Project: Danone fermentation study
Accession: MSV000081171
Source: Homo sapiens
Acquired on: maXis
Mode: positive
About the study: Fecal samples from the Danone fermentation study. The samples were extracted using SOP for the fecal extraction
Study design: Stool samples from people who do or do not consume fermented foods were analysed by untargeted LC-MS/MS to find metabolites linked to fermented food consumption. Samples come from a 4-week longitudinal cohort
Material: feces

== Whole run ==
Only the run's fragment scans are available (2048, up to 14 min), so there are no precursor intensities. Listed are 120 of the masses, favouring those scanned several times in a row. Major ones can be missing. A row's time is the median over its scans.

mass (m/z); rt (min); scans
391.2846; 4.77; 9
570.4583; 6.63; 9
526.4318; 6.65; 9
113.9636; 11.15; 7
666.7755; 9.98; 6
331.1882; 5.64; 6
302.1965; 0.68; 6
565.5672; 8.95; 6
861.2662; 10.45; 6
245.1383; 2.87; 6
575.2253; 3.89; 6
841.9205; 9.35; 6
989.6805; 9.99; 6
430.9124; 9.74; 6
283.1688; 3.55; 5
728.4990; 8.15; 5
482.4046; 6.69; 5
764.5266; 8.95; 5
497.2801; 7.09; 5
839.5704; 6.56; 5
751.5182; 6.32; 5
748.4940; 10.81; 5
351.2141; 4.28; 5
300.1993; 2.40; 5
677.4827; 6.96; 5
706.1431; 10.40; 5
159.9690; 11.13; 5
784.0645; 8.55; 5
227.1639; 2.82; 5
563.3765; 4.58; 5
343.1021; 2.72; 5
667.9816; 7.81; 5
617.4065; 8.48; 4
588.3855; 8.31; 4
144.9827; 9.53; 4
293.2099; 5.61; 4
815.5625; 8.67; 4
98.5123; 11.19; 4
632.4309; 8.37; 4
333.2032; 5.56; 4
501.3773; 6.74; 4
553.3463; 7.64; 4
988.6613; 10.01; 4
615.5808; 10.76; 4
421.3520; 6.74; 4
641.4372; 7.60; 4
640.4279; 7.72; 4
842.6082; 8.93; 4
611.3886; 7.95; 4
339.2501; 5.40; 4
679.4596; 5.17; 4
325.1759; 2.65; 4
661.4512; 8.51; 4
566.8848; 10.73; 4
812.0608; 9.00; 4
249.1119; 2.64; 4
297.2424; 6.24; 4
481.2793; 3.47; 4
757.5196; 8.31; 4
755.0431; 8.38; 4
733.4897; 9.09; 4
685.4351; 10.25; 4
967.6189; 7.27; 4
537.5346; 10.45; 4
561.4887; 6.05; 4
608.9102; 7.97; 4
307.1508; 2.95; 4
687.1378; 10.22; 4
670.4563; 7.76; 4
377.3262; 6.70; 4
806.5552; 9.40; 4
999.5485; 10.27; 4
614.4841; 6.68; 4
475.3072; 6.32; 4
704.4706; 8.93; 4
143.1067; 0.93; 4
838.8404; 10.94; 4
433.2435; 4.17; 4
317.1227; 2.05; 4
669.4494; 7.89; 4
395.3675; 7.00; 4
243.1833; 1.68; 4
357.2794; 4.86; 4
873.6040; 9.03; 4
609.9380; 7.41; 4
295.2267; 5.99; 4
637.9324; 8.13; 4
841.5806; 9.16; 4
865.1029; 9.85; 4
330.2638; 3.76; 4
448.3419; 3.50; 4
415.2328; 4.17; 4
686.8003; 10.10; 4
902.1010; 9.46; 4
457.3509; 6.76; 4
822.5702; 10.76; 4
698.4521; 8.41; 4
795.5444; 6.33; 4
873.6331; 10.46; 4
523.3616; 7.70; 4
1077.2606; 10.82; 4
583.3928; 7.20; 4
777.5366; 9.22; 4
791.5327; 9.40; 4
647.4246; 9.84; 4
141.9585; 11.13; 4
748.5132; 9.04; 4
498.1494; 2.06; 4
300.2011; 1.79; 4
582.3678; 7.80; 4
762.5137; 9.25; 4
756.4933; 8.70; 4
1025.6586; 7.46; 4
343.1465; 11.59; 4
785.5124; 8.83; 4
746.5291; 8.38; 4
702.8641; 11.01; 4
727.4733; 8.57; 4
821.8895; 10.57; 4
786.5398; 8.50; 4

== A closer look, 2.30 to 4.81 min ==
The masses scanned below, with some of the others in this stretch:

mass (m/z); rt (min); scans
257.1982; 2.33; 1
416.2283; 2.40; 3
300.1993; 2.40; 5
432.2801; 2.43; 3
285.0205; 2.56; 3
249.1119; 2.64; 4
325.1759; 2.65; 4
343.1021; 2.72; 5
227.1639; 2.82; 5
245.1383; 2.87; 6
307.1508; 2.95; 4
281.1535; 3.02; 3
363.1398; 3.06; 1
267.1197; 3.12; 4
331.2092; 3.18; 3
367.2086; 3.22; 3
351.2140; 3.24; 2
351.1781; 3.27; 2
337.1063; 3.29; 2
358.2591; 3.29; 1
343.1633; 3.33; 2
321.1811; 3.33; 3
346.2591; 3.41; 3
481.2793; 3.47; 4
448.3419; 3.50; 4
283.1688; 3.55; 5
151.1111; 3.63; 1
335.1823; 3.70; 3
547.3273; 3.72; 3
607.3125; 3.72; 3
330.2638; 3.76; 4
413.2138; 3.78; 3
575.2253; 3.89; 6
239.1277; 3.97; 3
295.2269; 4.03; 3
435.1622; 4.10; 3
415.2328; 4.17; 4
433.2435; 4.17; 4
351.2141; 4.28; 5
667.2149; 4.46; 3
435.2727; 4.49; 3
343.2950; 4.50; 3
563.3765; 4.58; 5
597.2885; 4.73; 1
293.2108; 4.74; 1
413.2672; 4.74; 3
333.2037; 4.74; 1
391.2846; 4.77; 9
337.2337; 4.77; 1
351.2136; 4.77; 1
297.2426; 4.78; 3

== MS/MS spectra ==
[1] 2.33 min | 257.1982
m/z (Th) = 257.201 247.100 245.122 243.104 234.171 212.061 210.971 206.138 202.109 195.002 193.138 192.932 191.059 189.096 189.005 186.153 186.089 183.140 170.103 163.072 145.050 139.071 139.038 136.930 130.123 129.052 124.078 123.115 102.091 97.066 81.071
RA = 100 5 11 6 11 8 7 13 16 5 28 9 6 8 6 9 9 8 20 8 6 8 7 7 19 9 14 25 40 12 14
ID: By mass alone: 130.123 C7H16NO+.

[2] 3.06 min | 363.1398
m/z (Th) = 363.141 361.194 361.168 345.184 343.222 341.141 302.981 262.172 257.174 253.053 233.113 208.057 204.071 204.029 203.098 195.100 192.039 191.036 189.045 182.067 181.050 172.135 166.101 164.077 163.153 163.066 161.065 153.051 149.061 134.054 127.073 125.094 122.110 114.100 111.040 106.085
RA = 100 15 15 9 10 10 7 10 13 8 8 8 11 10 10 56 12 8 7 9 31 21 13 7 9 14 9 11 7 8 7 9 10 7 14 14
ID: Best ion formula, uncertain: C17H24NaO7+. Another ion of the same compound would help confirm this.

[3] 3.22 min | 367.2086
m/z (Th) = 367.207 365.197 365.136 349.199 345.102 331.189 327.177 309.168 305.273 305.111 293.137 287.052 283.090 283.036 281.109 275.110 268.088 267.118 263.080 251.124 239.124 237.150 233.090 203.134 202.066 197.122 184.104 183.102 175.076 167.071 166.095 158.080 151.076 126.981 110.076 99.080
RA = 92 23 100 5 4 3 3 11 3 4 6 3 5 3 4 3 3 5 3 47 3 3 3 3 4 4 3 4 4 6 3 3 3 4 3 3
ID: Best ion formula, uncertain: C18H32NaO6+. This scan alone may not settle the call.

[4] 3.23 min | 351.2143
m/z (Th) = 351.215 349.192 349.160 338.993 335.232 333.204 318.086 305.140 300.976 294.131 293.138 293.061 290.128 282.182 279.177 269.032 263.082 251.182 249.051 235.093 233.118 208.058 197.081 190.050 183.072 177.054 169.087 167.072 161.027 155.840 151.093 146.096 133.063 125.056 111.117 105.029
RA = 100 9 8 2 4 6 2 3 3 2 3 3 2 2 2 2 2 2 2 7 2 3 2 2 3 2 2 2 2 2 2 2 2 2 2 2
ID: Best ion formula, uncertain: C20H31O5+. This scan alone may not settle the call.

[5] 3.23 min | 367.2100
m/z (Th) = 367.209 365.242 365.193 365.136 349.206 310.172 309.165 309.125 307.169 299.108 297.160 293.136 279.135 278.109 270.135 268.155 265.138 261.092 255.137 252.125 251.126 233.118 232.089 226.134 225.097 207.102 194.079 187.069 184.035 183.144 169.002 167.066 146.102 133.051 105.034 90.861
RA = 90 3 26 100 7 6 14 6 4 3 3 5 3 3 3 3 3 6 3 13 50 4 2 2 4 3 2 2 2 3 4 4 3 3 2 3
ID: Best ion formula, uncertain: C18H32NaO6+. This scan alone may not settle the call.

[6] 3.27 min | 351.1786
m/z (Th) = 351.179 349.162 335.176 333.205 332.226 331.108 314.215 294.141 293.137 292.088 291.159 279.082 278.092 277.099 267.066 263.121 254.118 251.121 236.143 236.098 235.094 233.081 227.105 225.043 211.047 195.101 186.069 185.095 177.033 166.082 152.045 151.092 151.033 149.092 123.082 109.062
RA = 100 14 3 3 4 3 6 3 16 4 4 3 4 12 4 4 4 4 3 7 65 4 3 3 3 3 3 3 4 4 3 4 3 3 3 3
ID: Best ion formula, uncertain: C17H28NaO6+. This scan alone may not settle the call. Estimated probability 0.73.
Peak assignments: 351.179 C17H28NaO6+ (precursor); 291.159 C17H23O4+; 235.094 C11H16NaO4+; 195.101 C11H15O3+; 109.062 C5H10NaO+

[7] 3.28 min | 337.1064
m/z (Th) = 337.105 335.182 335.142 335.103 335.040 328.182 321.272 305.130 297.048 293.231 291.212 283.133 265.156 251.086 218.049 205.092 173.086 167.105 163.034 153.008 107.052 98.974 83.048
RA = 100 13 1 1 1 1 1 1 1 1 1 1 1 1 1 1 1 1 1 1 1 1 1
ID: Best ion formula, uncertain: C18H18NaO5+. This scan alone may not settle the call.

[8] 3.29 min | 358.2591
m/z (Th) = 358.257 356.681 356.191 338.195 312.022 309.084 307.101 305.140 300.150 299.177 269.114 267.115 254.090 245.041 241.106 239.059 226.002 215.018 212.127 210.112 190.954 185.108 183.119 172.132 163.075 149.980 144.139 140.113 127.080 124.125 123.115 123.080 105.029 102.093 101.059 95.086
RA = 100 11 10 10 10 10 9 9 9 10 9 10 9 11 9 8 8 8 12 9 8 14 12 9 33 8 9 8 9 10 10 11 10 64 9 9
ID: By mass alone: 144.139 C8H18NO+, 95.086 C7H11+.

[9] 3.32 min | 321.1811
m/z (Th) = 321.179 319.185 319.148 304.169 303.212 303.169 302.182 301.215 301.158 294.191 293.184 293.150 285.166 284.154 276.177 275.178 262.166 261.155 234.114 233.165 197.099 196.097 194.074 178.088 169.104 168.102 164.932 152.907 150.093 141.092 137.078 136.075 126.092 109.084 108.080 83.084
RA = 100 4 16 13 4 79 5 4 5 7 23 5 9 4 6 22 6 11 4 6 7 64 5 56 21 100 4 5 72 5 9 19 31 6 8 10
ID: Composition C17H25N2O4+; not identified further. This scan alone may not settle the call.

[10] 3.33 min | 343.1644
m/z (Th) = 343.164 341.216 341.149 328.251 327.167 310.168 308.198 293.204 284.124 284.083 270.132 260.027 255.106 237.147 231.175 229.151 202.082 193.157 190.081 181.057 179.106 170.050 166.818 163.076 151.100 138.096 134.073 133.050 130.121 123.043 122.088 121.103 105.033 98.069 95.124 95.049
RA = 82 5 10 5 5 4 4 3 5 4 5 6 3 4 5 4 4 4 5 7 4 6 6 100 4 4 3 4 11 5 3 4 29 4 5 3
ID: Ion C17H24N2NaO4+, likely [M+Na]+ of C17H24N2O4; structure open. Another ion of the same compound would help confirm this. Estimated probability 0.82.
Peak assignments: 343.164 C17H24N2NaO4+ (precursor); 231.175 C16H23O+; 181.057 C6H10N2NaO3+; 163.076 C10H11O2+; 123.043 C7H7O2+; 105.033 C7H5O+

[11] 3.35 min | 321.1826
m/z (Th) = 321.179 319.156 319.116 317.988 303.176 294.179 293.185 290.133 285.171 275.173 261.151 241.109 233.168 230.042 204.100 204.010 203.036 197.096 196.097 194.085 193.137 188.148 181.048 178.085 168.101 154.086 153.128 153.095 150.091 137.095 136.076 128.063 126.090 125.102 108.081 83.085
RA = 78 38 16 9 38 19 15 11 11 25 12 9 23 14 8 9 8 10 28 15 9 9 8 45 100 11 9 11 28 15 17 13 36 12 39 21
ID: Appears at about the same time as scan 10, and the two masses fit one molecule, C17H24N2O4, as [M+Na]+ there and [M+H]+ here. The ion is then C17H25N2O4+.

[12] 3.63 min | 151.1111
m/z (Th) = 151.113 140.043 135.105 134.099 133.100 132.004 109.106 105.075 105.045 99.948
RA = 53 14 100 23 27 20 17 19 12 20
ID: Best ion formula, uncertain: C10H15O+.

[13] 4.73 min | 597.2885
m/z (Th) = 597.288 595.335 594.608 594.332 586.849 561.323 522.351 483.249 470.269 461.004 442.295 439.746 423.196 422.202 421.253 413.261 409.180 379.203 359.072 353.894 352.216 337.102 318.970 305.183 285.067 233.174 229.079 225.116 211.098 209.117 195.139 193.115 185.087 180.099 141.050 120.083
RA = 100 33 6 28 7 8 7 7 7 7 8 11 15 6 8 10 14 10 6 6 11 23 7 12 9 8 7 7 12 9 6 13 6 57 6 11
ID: Composition C28H46NaO12+; not identified further. Another ion of the same compound would help confirm this.

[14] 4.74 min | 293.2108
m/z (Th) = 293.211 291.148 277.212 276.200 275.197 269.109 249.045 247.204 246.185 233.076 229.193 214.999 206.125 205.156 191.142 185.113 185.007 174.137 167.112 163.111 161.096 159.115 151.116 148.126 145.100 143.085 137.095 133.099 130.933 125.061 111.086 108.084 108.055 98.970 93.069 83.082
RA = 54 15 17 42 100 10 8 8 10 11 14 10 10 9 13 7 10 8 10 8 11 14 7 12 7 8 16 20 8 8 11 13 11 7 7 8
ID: Best ion formula, uncertain: C18H29O3+. Some main peaks are unassigned, so the spectrum may be mixed.

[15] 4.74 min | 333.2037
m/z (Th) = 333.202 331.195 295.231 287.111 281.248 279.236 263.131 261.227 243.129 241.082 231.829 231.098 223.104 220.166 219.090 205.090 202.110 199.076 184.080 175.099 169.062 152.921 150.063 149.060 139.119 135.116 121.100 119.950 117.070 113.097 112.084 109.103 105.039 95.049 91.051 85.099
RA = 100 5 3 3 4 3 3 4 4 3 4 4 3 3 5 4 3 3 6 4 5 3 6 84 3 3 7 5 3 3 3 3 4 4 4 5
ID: Best ion formula, uncertain: C18H30NaO4+. Estimated probability 0.63.
Peak assignments: 333.202 C18H30NaO4+ (precursor); 231.098 C12H16NaO3+; 149.060 C9H9O2+; 117.070 C9H9+; 95.049 C6H7O+

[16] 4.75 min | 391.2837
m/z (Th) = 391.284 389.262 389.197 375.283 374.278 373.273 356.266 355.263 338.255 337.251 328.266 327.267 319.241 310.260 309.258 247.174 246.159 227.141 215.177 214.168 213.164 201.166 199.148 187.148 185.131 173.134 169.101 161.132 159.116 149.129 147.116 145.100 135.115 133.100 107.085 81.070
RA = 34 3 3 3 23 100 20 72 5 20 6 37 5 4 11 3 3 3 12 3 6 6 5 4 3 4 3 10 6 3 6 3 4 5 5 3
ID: Tentatively 12-Ketolithocholic acid, CC(CCC(=O)O)C1CCC2C3CCC4CC(O)CCC4(C)C3CC(=O)C12C (C24H38O4, [M+H]+). Estimated probability 0.58. Class: Steroids and steroid derivatives.
Structure candidates for C24H38O4 [M+H]+, most likely first: 0.58 12-Ketolithocholic acid, CC(CCC(=O)O)C1CCC2C3CCC4CC(O)CCC4(C)C3CC(=O)C12C; 0.07 CC(CCC(=O)O)C1CCC2C3CCC4CCCCC4(C)C3C(=O)C(O)C12C; 0.04 3beta-Hydroxy-11-oxo-5beta-cholan-24-oic Acid, CC(CCC(=O)O)C1CCC2C3CCC4CC(O)CCC4(C)C3C(=O)CC12C; 0.04 3a,7k-chenodeoxy-cholic-acid, CC(CCC(=O)O)C1CCC2C3C(=O)CC4CC(O)CCC4(C)C3CCC12C; 0.04 7beta-Hydroxy-12-oxo-5beta-cholan-24-oic Acid, CC(CCC(=O)O)C1CCC2C3C(O)CC4CCCCC4(C)C3CC(=O)C12C; 0.23 something else
Peak assignments: 391.284 C24H39O4+ (precursor); 373.273 C24H37O3+; 355.263 C24H35O2+; 337.251 C24H33O+; 327.267 C23H35O+; 319.241 C24H31+; 309.258 C23H33+; 213.164 C16H21+; 199.148 C15H19+; 187.148 C14H19+; 161.132 C12H17+; 159.116 C12H15+; 147.116 C11H15+; 133.100 C10H13+; 107.085 C8H11+

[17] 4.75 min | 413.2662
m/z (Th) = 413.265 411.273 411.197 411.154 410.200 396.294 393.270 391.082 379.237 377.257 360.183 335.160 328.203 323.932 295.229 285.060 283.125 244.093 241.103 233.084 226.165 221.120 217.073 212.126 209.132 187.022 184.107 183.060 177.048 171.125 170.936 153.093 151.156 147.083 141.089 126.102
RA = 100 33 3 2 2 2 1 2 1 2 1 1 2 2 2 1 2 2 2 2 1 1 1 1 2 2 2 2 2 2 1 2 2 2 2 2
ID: Appears at about the same time as scan 16, and together they fit one molecule, C24H38O4, as [M+H]+ there and [M+Na]+ here. That would make the ion C24H38NaO4+.

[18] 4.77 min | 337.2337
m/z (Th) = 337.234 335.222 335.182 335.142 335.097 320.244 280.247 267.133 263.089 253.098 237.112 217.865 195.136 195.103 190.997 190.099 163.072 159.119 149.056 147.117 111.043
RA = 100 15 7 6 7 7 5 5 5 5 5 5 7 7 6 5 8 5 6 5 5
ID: Best ion formula, uncertain: C18H34NaO4+. This scan alone may not settle the call.

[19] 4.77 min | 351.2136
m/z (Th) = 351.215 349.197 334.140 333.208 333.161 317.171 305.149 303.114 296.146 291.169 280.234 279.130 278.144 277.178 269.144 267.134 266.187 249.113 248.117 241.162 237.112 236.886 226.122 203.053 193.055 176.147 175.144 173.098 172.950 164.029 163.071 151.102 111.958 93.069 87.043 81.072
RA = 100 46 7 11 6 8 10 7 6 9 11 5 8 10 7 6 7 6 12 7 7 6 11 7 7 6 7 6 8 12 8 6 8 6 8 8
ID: Best ion formula, uncertain: C18H32NaO5+. This spectrum alone may not be enough to confirm it.

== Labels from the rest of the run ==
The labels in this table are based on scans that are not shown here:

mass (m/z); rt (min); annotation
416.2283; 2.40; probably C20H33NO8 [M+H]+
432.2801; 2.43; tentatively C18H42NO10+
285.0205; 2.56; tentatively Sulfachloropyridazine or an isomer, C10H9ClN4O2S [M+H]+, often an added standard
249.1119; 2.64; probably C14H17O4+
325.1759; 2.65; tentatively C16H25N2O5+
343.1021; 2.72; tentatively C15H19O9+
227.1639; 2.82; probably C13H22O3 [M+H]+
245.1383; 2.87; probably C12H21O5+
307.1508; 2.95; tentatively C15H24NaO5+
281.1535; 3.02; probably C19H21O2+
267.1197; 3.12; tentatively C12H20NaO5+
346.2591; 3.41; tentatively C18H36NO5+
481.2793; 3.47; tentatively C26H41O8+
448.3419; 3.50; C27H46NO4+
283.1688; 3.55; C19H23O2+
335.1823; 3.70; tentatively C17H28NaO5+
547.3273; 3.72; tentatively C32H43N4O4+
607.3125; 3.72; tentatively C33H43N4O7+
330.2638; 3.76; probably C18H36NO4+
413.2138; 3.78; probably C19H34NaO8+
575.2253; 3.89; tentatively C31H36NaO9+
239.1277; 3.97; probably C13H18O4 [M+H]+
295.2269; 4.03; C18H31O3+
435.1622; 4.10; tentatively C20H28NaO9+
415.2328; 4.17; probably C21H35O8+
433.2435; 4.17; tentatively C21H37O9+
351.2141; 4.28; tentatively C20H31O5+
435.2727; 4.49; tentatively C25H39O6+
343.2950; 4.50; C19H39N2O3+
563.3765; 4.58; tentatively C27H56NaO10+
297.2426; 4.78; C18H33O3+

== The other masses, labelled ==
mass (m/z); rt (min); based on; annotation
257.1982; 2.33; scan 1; unlabelled
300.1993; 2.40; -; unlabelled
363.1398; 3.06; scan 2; tentatively C17H24NaO7+
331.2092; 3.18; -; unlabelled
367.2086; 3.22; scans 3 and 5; tentatively C18H32NaO6+
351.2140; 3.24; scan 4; tentatively C20H31O5+
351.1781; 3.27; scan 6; tentatively C17H28NaO6+
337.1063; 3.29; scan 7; tentatively C18H18NaO5+
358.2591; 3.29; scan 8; unlabelled
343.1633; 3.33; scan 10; probably C17H24N2O4 [M+Na]+
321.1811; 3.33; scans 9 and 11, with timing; probably [M+H]+ of the molecule that gives 343.1633 (C17H24N2O4)
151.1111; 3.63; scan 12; tentatively C10H15O+
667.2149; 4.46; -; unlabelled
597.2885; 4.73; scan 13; probably C28H46NaO12+
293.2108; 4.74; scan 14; tentatively C18H29O3+ (the spectrum may be mixed)
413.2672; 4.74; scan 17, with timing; probably [M+Na]+ of the molecule that gives 391.2846 (tentatively 12-Ketolithocholic acid)
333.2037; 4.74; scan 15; tentatively C18H30NaO4+
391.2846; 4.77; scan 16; tentatively 12-Ketolithocholic acid, C24H38O4 [M+H]+
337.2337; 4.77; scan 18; tentatively C18H34NaO4+
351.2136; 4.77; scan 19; tentatively C18H32NaO5+

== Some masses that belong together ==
- At 3.33 min, 2 masses probably come from one molecule, C17H24N2O4: 343.1633 [M+Na]+ and 321.1811 [M+H]+.
- At 4.77 min, 2 masses probably come from one molecule, tentatively 12-Ketolithocholic acid (C24H38O4): 391.2846 [M+H]+ and 413.2672 [M+Na]+.